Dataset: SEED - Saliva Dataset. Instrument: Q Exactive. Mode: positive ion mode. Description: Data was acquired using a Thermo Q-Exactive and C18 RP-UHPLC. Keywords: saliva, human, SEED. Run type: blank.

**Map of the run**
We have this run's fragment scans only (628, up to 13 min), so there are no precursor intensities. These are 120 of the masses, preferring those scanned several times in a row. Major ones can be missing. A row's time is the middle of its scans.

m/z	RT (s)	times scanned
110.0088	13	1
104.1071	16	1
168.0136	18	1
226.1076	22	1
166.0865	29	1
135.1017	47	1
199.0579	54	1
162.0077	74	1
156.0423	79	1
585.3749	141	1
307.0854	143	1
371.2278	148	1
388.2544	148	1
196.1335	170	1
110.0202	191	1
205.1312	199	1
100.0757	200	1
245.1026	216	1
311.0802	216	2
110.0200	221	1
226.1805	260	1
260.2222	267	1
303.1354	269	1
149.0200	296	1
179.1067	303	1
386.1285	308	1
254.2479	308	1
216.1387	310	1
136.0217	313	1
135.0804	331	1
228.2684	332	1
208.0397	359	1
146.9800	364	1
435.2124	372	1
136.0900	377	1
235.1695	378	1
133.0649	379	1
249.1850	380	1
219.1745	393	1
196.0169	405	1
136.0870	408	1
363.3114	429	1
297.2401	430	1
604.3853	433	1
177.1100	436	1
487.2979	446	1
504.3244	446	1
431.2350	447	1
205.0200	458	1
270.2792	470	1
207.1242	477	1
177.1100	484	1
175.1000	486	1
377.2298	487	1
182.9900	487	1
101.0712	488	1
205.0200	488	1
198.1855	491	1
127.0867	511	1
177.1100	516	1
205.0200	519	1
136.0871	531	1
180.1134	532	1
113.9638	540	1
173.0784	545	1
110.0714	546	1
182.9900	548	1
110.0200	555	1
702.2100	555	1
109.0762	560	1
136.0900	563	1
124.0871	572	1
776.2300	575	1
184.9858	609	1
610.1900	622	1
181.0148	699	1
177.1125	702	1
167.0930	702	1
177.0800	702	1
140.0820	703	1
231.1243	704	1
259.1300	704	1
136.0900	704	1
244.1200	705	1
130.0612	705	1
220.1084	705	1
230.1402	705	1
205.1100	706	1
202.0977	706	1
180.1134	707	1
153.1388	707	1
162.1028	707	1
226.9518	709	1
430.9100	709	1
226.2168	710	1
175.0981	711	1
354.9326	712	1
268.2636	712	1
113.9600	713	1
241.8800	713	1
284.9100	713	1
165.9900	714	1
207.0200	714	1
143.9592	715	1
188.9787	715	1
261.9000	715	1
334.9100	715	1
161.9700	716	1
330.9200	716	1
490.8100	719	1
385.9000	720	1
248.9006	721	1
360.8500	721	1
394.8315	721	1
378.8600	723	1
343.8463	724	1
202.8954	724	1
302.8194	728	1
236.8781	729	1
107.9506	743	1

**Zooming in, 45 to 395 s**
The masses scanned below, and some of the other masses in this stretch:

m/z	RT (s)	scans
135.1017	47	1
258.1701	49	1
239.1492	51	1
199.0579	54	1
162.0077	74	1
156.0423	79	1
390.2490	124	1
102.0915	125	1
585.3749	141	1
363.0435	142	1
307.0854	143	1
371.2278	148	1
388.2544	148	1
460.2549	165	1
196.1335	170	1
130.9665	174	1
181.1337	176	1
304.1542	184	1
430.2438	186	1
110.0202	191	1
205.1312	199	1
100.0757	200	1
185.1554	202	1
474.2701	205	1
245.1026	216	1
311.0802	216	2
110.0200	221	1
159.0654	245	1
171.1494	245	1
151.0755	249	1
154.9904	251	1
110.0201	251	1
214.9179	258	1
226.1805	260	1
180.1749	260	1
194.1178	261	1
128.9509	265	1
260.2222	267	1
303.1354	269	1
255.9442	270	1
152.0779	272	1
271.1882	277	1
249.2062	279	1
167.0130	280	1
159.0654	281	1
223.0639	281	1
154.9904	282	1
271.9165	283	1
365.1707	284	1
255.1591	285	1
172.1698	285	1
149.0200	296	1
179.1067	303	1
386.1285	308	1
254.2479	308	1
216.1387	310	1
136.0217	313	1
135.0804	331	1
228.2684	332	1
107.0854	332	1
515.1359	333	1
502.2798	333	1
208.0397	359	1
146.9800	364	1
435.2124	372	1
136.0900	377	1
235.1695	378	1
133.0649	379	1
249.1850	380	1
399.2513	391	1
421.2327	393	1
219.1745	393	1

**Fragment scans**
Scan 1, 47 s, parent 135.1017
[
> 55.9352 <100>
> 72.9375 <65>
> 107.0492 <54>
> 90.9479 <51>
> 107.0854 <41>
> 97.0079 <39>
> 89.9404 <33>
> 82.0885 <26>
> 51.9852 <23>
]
Ion formula probably C6H15O3+. Some main peaks are unassigned, so the spectrum may be mixed.

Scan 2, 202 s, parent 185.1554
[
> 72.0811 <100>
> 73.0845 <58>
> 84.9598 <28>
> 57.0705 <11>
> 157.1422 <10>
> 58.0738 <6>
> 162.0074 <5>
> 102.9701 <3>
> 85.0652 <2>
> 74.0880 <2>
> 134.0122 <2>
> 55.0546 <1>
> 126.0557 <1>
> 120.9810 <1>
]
No annotation.

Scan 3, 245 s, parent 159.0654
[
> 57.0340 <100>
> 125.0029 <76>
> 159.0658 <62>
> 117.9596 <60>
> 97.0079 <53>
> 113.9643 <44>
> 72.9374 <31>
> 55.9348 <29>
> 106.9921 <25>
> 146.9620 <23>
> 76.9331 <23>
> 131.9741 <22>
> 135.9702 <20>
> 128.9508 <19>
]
Composition C7H11O4+; not identified further. A better scan would help confirm this.

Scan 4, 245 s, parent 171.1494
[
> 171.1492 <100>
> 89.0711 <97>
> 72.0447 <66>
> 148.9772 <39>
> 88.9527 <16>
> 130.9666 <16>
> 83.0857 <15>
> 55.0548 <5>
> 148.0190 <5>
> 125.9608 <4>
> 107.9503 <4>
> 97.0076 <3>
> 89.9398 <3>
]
[M+H]+ of C9H18N2O; a weak lead is 3-Cyclohexyl-1,1-dimethylurea, CN(C)C(=O)NC1CCCCC1 or something close to it. Estimated probability 0.50.
Possible structures for C9H18N2O [M+H]+ (probability):
- 3-Cyclohexyl-1,1-dimethylurea, CN(C)C(=O)NC1CCCCC1: 0.37
- none of these: 0.63
Fragment ions:
- 55.0548: C4H7+
- 72.0447: C3H6NO+
- 83.0857: C6H11+
- 89.0711: C3H9N2O+
- 171.1492: C9H19N2O+ (precursor)

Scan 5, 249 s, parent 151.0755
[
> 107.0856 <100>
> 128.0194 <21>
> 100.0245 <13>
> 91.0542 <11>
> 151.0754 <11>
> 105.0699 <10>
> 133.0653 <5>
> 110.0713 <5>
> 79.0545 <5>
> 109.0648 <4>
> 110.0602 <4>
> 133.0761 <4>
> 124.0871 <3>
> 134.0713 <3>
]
C9H11O2+; most likely C9H10O2 as [M+H]+. No structure assigned. Estimated probability 0.93. Likely class: Benzene and substituted derivatives. A better scan would help confirm this.
Possible structures for C9H10O2 [M+H]+ (probability):
- 3,4-Dimethylbenzoic acid, Cc1ccc(C(=O)O)cc1C: 0.19
- 2,3-dimethylbenzoic acid, Cc1cccc(C(=O)O)c1C: 0.08
- 3,5-dimethylbenzoic acid, Cc1cc(C)cc(C(=O)O)c1: 0.07
- 2,4-dimethylbenzoic acid, Cc1ccc(C(=O)O)c(C)c1: 0.04
- none of these: 0.62
Fragment ions:
- 79.0545: C6H7+
- 91.0542: C7H7+
- 105.0699: C8H9+
- 107.0856: C8H11+
- 109.0648: C7H9O+
- 133.0653: C9H9O+
- 151.0754: C9H11O2+ (precursor)

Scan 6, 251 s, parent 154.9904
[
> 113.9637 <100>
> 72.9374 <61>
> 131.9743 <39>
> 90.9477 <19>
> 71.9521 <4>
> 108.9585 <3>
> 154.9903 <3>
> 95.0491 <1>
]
Likely inorganic or metal-containing ion. Estimated probability 0.80.

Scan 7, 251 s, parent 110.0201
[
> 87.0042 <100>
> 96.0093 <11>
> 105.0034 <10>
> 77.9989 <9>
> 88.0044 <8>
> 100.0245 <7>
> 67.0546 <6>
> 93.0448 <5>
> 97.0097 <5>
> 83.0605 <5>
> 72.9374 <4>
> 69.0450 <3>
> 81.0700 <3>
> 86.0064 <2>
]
Likely inorganic or metal-containing ion. A better scan would help confirm this. Estimated probability 0.89.

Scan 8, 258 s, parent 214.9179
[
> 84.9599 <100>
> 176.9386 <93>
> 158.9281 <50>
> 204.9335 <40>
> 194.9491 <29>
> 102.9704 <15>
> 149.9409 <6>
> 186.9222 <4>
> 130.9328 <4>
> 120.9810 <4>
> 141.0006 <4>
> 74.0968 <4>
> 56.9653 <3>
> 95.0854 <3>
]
Likely inorganic or metal-containing ion. Estimated probability 0.80.

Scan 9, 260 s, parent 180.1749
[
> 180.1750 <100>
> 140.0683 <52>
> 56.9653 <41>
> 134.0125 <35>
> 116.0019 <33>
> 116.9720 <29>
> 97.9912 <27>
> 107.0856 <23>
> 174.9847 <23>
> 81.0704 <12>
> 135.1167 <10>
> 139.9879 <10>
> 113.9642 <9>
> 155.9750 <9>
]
Composition C12H22N+; not identified further. A better scan would help confirm this. Some main peaks are unassigned, so the spectrum may be mixed.

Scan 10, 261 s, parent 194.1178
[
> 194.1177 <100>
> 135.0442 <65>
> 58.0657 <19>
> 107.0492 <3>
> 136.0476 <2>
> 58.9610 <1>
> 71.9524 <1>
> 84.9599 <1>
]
[M]+ of C11H16NO2; best candidate, uncertain: (4-carboxyphenyl)methyl-trimethylazanium, C[N+](C)(C)Cc1ccc(C(=O)O)cc1. Estimated probability 0.58.
Possible structures for C11H16NO2 [M]+ (probability):
- (4-carboxyphenyl)methyl-trimethylazanium, C[N+](C)(C)Cc1ccc(C(=O)O)cc1: 0.58
- (3-carboxyphenyl)methyl-trimethylazanium, C[N+](C)(C)Cc1cccc(C(=O)O)c1: 0.06
- none of these: 0.36
Fragment ions:
- 58.0657: C3H8N+
- 107.0492: C7H7O+
- 135.0442: C8H7O2+
- 194.1177: C11H16NO2+ (precursor)

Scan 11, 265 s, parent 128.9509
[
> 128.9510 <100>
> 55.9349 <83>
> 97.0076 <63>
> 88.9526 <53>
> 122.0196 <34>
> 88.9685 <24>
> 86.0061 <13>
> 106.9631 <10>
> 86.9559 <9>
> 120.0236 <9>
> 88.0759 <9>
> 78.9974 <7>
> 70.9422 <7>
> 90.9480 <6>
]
Likely inorganic or metal-containing ion. Estimated probability 0.80.

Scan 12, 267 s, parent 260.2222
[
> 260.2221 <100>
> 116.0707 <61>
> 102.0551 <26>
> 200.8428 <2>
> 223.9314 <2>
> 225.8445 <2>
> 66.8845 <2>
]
C14H30NO3+; most likely C14H29NO3 as [M+H]+. No structure assigned. Estimated probability 0.73.
Possible structures for C14H26O3 [M+NH4]+ (probability):
- 3-oxotetradecanoic acid, CCCCCCCCCCCC(=O)CC(=O)O: 0.12
- none of these: 0.88
Fragment ions:
- 102.0551: C4H8NO2+
- 116.0707: C5H10NO2+
- 260.2221: C14H30NO3+ (precursor)

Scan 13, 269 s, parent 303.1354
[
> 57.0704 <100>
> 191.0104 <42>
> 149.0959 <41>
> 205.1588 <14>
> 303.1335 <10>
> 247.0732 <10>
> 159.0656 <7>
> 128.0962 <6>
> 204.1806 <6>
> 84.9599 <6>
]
Ion formula probably C14H24O5P+. Estimated probability 0.65.
Possible structures for C14H23O5P [M+H]+ (probability):
- (3,5-ditert-butyl-4-hydroxyphenyl) dihydrogen phosphate, CC(C)(C)c1cc(OP(=O)(O)O)cc(C(C)(C)C)c1O: 0.19
- CC(C)(C)c1cc(OP(=O)(O)O)c(C(C)(C)C)cc1O (in silico): 0.04
- none of these: 0.77
Fragment ions:
- 57.0704: C4H9+
- 149.0959: C10H13O+
- 191.0104: C6H8O5P+
- 205.1588: C14H21O+
- 247.0732: C10H16O5P+
- 303.1335: C14H24O5P+ (precursor)

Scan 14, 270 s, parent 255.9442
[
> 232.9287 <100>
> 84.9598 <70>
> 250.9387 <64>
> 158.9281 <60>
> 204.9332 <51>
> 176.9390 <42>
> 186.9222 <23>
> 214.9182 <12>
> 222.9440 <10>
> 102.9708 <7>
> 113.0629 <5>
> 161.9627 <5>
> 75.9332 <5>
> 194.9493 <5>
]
Likely inorganic or metal-containing ion. Estimated probability 0.80.

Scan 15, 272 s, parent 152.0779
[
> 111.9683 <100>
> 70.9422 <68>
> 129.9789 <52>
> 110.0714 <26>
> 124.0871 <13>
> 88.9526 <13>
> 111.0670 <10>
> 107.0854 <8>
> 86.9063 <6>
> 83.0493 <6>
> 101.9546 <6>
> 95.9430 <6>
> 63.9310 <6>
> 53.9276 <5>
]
No annotation.

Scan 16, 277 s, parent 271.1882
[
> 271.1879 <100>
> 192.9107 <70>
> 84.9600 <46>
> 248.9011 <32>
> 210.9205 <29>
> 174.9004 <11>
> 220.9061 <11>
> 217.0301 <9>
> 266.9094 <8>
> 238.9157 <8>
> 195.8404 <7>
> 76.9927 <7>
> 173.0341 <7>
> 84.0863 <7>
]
Likely inorganic or metal-containing ion. Estimated probability 0.80.

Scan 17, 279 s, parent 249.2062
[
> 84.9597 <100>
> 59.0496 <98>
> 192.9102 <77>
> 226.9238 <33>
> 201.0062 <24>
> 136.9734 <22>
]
Composition C13H29O4+; not identified further. A better scan would help confirm this. Some main peaks are unassigned, so the spectrum may be mixed.

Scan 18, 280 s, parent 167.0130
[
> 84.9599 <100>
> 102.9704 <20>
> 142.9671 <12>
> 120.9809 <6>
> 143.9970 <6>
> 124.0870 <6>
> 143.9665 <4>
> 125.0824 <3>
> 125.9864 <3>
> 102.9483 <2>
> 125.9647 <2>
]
Reads as calcium adduct ion (CaC5H7N2O2+). Estimated probability 0.86.

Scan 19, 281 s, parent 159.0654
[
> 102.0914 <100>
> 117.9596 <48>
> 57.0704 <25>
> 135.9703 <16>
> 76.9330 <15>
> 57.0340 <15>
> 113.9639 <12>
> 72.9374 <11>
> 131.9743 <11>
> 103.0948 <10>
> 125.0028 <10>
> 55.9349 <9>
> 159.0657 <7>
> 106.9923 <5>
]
Composition C7H11O4+; not identified further. A better scan would help confirm this.

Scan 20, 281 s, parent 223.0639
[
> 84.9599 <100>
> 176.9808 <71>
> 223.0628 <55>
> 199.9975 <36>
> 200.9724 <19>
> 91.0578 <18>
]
Likely inorganic or metal-containing ion. A better scan would help confirm this. Estimated probability 0.78.

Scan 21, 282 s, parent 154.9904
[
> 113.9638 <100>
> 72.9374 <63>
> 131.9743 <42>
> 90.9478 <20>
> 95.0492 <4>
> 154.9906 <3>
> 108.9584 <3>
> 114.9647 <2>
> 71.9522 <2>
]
Likely inorganic or metal-containing ion. Estimated probability 0.80.

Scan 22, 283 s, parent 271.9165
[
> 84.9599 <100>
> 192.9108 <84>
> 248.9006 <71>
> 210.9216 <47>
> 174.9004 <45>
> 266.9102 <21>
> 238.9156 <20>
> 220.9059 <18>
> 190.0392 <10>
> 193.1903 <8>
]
Likely inorganic or metal-containing ion. Estimated probability 0.80.

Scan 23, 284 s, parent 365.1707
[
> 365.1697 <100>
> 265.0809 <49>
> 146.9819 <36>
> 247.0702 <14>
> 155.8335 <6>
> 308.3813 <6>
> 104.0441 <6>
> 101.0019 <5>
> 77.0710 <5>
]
C14H31NaO7P+; most likely C14H31O7P as [M+Na]+. No structure assigned. Estimated probability 0.82.
Possible structures for C14H31O7P [M+Na]+ (probability):
- bis(2-butoxyethyl) 2-hydroxyethyl phosphate, CCCCOCCOP(=O)(OCCO)OCCOCCCC: 0.45
- none of these: 0.55
Fragment ions:
- 146.9819: C2H5NaO4P+
- 247.0702: C8H17NaO5P+
- 265.0809: C8H19NaO6P+
- 365.1697: C14H31NaO7P+ (precursor)

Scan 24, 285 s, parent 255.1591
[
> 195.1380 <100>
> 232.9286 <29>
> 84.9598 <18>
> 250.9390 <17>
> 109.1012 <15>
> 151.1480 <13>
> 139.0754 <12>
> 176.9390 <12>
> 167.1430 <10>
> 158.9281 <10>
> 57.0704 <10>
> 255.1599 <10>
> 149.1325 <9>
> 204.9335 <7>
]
C14H23O4+; most likely C14H22O4 as [M+H]+. No structure assigned. Estimated probability 0.90.
Fragment ions:
- 57.0704: C4H9+
- 109.1012: C8H13+
- 139.0754: C8H11O2+
- 149.1325: C11H17+
- 151.1480: C11H19+
- 167.1430: C11H19O+
- 195.1380: C12H19O2+
- 255.1599: C14H23O4+ (precursor)

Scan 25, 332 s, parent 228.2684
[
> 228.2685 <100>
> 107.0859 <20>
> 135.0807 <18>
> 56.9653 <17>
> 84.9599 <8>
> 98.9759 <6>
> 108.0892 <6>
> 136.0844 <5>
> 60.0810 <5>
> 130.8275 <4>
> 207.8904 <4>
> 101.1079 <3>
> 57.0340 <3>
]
Ion formula probably C15H34N+.

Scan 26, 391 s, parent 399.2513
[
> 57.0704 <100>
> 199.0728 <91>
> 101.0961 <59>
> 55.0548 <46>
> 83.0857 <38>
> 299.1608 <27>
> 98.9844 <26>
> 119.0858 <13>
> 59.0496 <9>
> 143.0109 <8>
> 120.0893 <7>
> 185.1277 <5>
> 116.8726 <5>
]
Composition C18H40O7P+; not identified further. Estimated probability 1.00. Likely class: Organic phosphoric acids and derivatives.
Fragment ions:
- 55.0548: C4H7+
- 57.0704: C4H9+
- 59.0496: C3H7O+
- 83.0857: C6H11+
- 98.9844: H4O4P+
- 101.0961: C6H13O+
- 119.0858: C9H11+
- 143.0109: C2H8O5P+
- 199.0728: C6H16O5P+

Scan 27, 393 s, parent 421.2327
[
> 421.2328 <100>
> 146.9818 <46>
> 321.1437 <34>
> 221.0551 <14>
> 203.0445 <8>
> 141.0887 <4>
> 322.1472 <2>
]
C18H39NaO7P+; most likely C18H39O7P as [M+Na]+. No structure assigned. Estimated probability 1.00. Likely class: Organic phosphoric acids and derivatives.
Possible structures for C18H39O7P [M+Na]+ (probability):
- Tri(butoxyethyl)phosphate, CCCCOCCOP(=O)(OCCOCCCC)OCCOCCCC: 0.17
- none of these: 0.83
Fragment ions:
- 141.0887: C6H14NaO2+
- 146.9818: C2H5NaO4P+
- 203.0445: C6H13NaO4P+
- 221.0551: C6H15NaO5P+
- 321.1437: C12H27NaO6P+
- 421.2328: C18H39NaO7P+ (precursor)

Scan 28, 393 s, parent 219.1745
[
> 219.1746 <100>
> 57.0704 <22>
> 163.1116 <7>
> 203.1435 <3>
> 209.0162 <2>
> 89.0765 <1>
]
C15H23O+; most likely C15H22O as [M+H]+. No structure assigned. Estimated probability 0.99.
Possible structures for C15H22O [M+H]+ (probability):
- 3,5-Di-tert-butylbenzaldehyde, CC(C)(C)c1cc(C=O)cc(C(C)(C)C)c1: 0.13
- none of these: 0.87
Fragment ions:
- 57.0704: C4H9+
- 163.1116: C11H15O+
- 203.1435: C14H19O+
- 219.1746: C15H23O+ (precursor)

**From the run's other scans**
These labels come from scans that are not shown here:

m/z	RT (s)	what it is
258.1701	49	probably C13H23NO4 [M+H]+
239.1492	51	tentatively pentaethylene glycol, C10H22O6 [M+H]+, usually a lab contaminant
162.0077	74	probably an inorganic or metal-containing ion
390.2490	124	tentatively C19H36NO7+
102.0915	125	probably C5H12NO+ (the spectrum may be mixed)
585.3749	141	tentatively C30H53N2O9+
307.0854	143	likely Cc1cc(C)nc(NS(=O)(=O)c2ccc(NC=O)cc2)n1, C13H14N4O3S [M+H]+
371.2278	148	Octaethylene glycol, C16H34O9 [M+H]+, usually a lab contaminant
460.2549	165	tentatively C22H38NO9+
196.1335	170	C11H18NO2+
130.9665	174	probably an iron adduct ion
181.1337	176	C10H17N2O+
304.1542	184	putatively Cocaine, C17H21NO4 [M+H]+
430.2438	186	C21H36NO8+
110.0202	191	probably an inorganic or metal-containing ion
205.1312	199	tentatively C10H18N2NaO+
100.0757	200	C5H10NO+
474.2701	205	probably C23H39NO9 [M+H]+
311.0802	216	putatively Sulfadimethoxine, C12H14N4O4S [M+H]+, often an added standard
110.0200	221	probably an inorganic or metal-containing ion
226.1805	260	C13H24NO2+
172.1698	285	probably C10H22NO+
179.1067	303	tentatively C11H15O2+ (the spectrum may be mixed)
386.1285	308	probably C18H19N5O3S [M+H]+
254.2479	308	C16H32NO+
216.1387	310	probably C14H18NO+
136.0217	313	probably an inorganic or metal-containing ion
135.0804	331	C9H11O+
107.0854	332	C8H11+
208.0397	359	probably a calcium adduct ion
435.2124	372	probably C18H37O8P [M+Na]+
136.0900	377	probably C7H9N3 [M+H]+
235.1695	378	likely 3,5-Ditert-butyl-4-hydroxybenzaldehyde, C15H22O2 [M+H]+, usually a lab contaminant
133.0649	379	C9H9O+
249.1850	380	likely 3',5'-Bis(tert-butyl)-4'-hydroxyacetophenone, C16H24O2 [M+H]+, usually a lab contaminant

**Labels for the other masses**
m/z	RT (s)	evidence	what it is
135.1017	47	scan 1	tentatively C6H15O3+ (the spectrum may be mixed)
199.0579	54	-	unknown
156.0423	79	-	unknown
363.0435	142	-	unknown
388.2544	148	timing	probably [M+NH4]+ of the molecule that gives 371.2278 (Octaethylene glycol), usually a lab contaminant
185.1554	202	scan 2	unknown
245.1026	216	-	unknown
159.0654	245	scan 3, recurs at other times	probably C7H11O4+ (perhaps background, or a peak's tail)
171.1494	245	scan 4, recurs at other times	tentatively 3-Cyclohexyl-1,1-dimethylurea or an isomer, C9H18N2O [M+H]+ (perhaps background, or a peak's tail)
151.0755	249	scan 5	probably C9H10O2 [M+H]+
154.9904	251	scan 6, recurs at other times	probably an inorganic or metal-containing ion (perhaps background, or a peak's tail)
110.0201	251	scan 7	probably an inorganic or metal-containing ion
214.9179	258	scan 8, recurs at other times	probably an inorganic or metal-containing ion (perhaps background, or a peak's tail)
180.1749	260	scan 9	probably C12H22N+ (the spectrum may be mixed)
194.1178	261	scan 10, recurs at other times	tentatively (4-carboxyphenyl)methyl-trimethylazanium, C11H16NO2 [M]+, usually a lab contaminant (perhaps background, or a peak's tail)
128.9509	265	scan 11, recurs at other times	probably an inorganic or metal-containing ion (perhaps background, or a peak's tail)
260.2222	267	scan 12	probably C14H29NO3 [M+H]+
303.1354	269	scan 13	tentatively C14H24O5P+
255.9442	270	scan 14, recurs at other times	probably an inorganic or metal-containing ion (perhaps background, or a peak's tail)
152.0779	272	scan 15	unknown
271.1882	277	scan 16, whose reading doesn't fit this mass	unknown
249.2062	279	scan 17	probably C13H29O4+ (the spectrum may be mixed)
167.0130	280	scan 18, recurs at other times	probably a calcium adduct ion (perhaps background, or a peak's tail)
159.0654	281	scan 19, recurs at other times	probably C7H11O4+ (perhaps background, or a peak's tail)
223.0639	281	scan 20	probably an inorganic or metal-containing ion
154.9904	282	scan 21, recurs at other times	probably an inorganic or metal-containing ion (perhaps background, or a peak's tail)
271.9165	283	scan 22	probably an inorganic or metal-containing ion
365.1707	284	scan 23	probably C14H31O7P [M+Na]+
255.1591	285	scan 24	probably C14H22O4 [M+H]+
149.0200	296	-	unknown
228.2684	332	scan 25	tentatively C15H34N+
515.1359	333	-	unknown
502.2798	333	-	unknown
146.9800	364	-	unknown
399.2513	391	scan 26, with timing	probably [M+H]+ of the molecule that gives 421.2327 (C18H39O7P)
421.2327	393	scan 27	probably C18H39O7P [M+Na]+
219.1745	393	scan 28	probably C15H22O [M+H]+

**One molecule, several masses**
- At 148 s, 2 masses probably come from one molecule, Octaethylene glycol (C16H34O9), usually a lab contaminant: 371.2278 [M+H]+ and 388.2544 [M+NH4]+.
- At 393 s, 2 masses probably come from one molecule, C18H39O7P: 421.2327 [M+Na]+ and 399.2513 [M+H]+.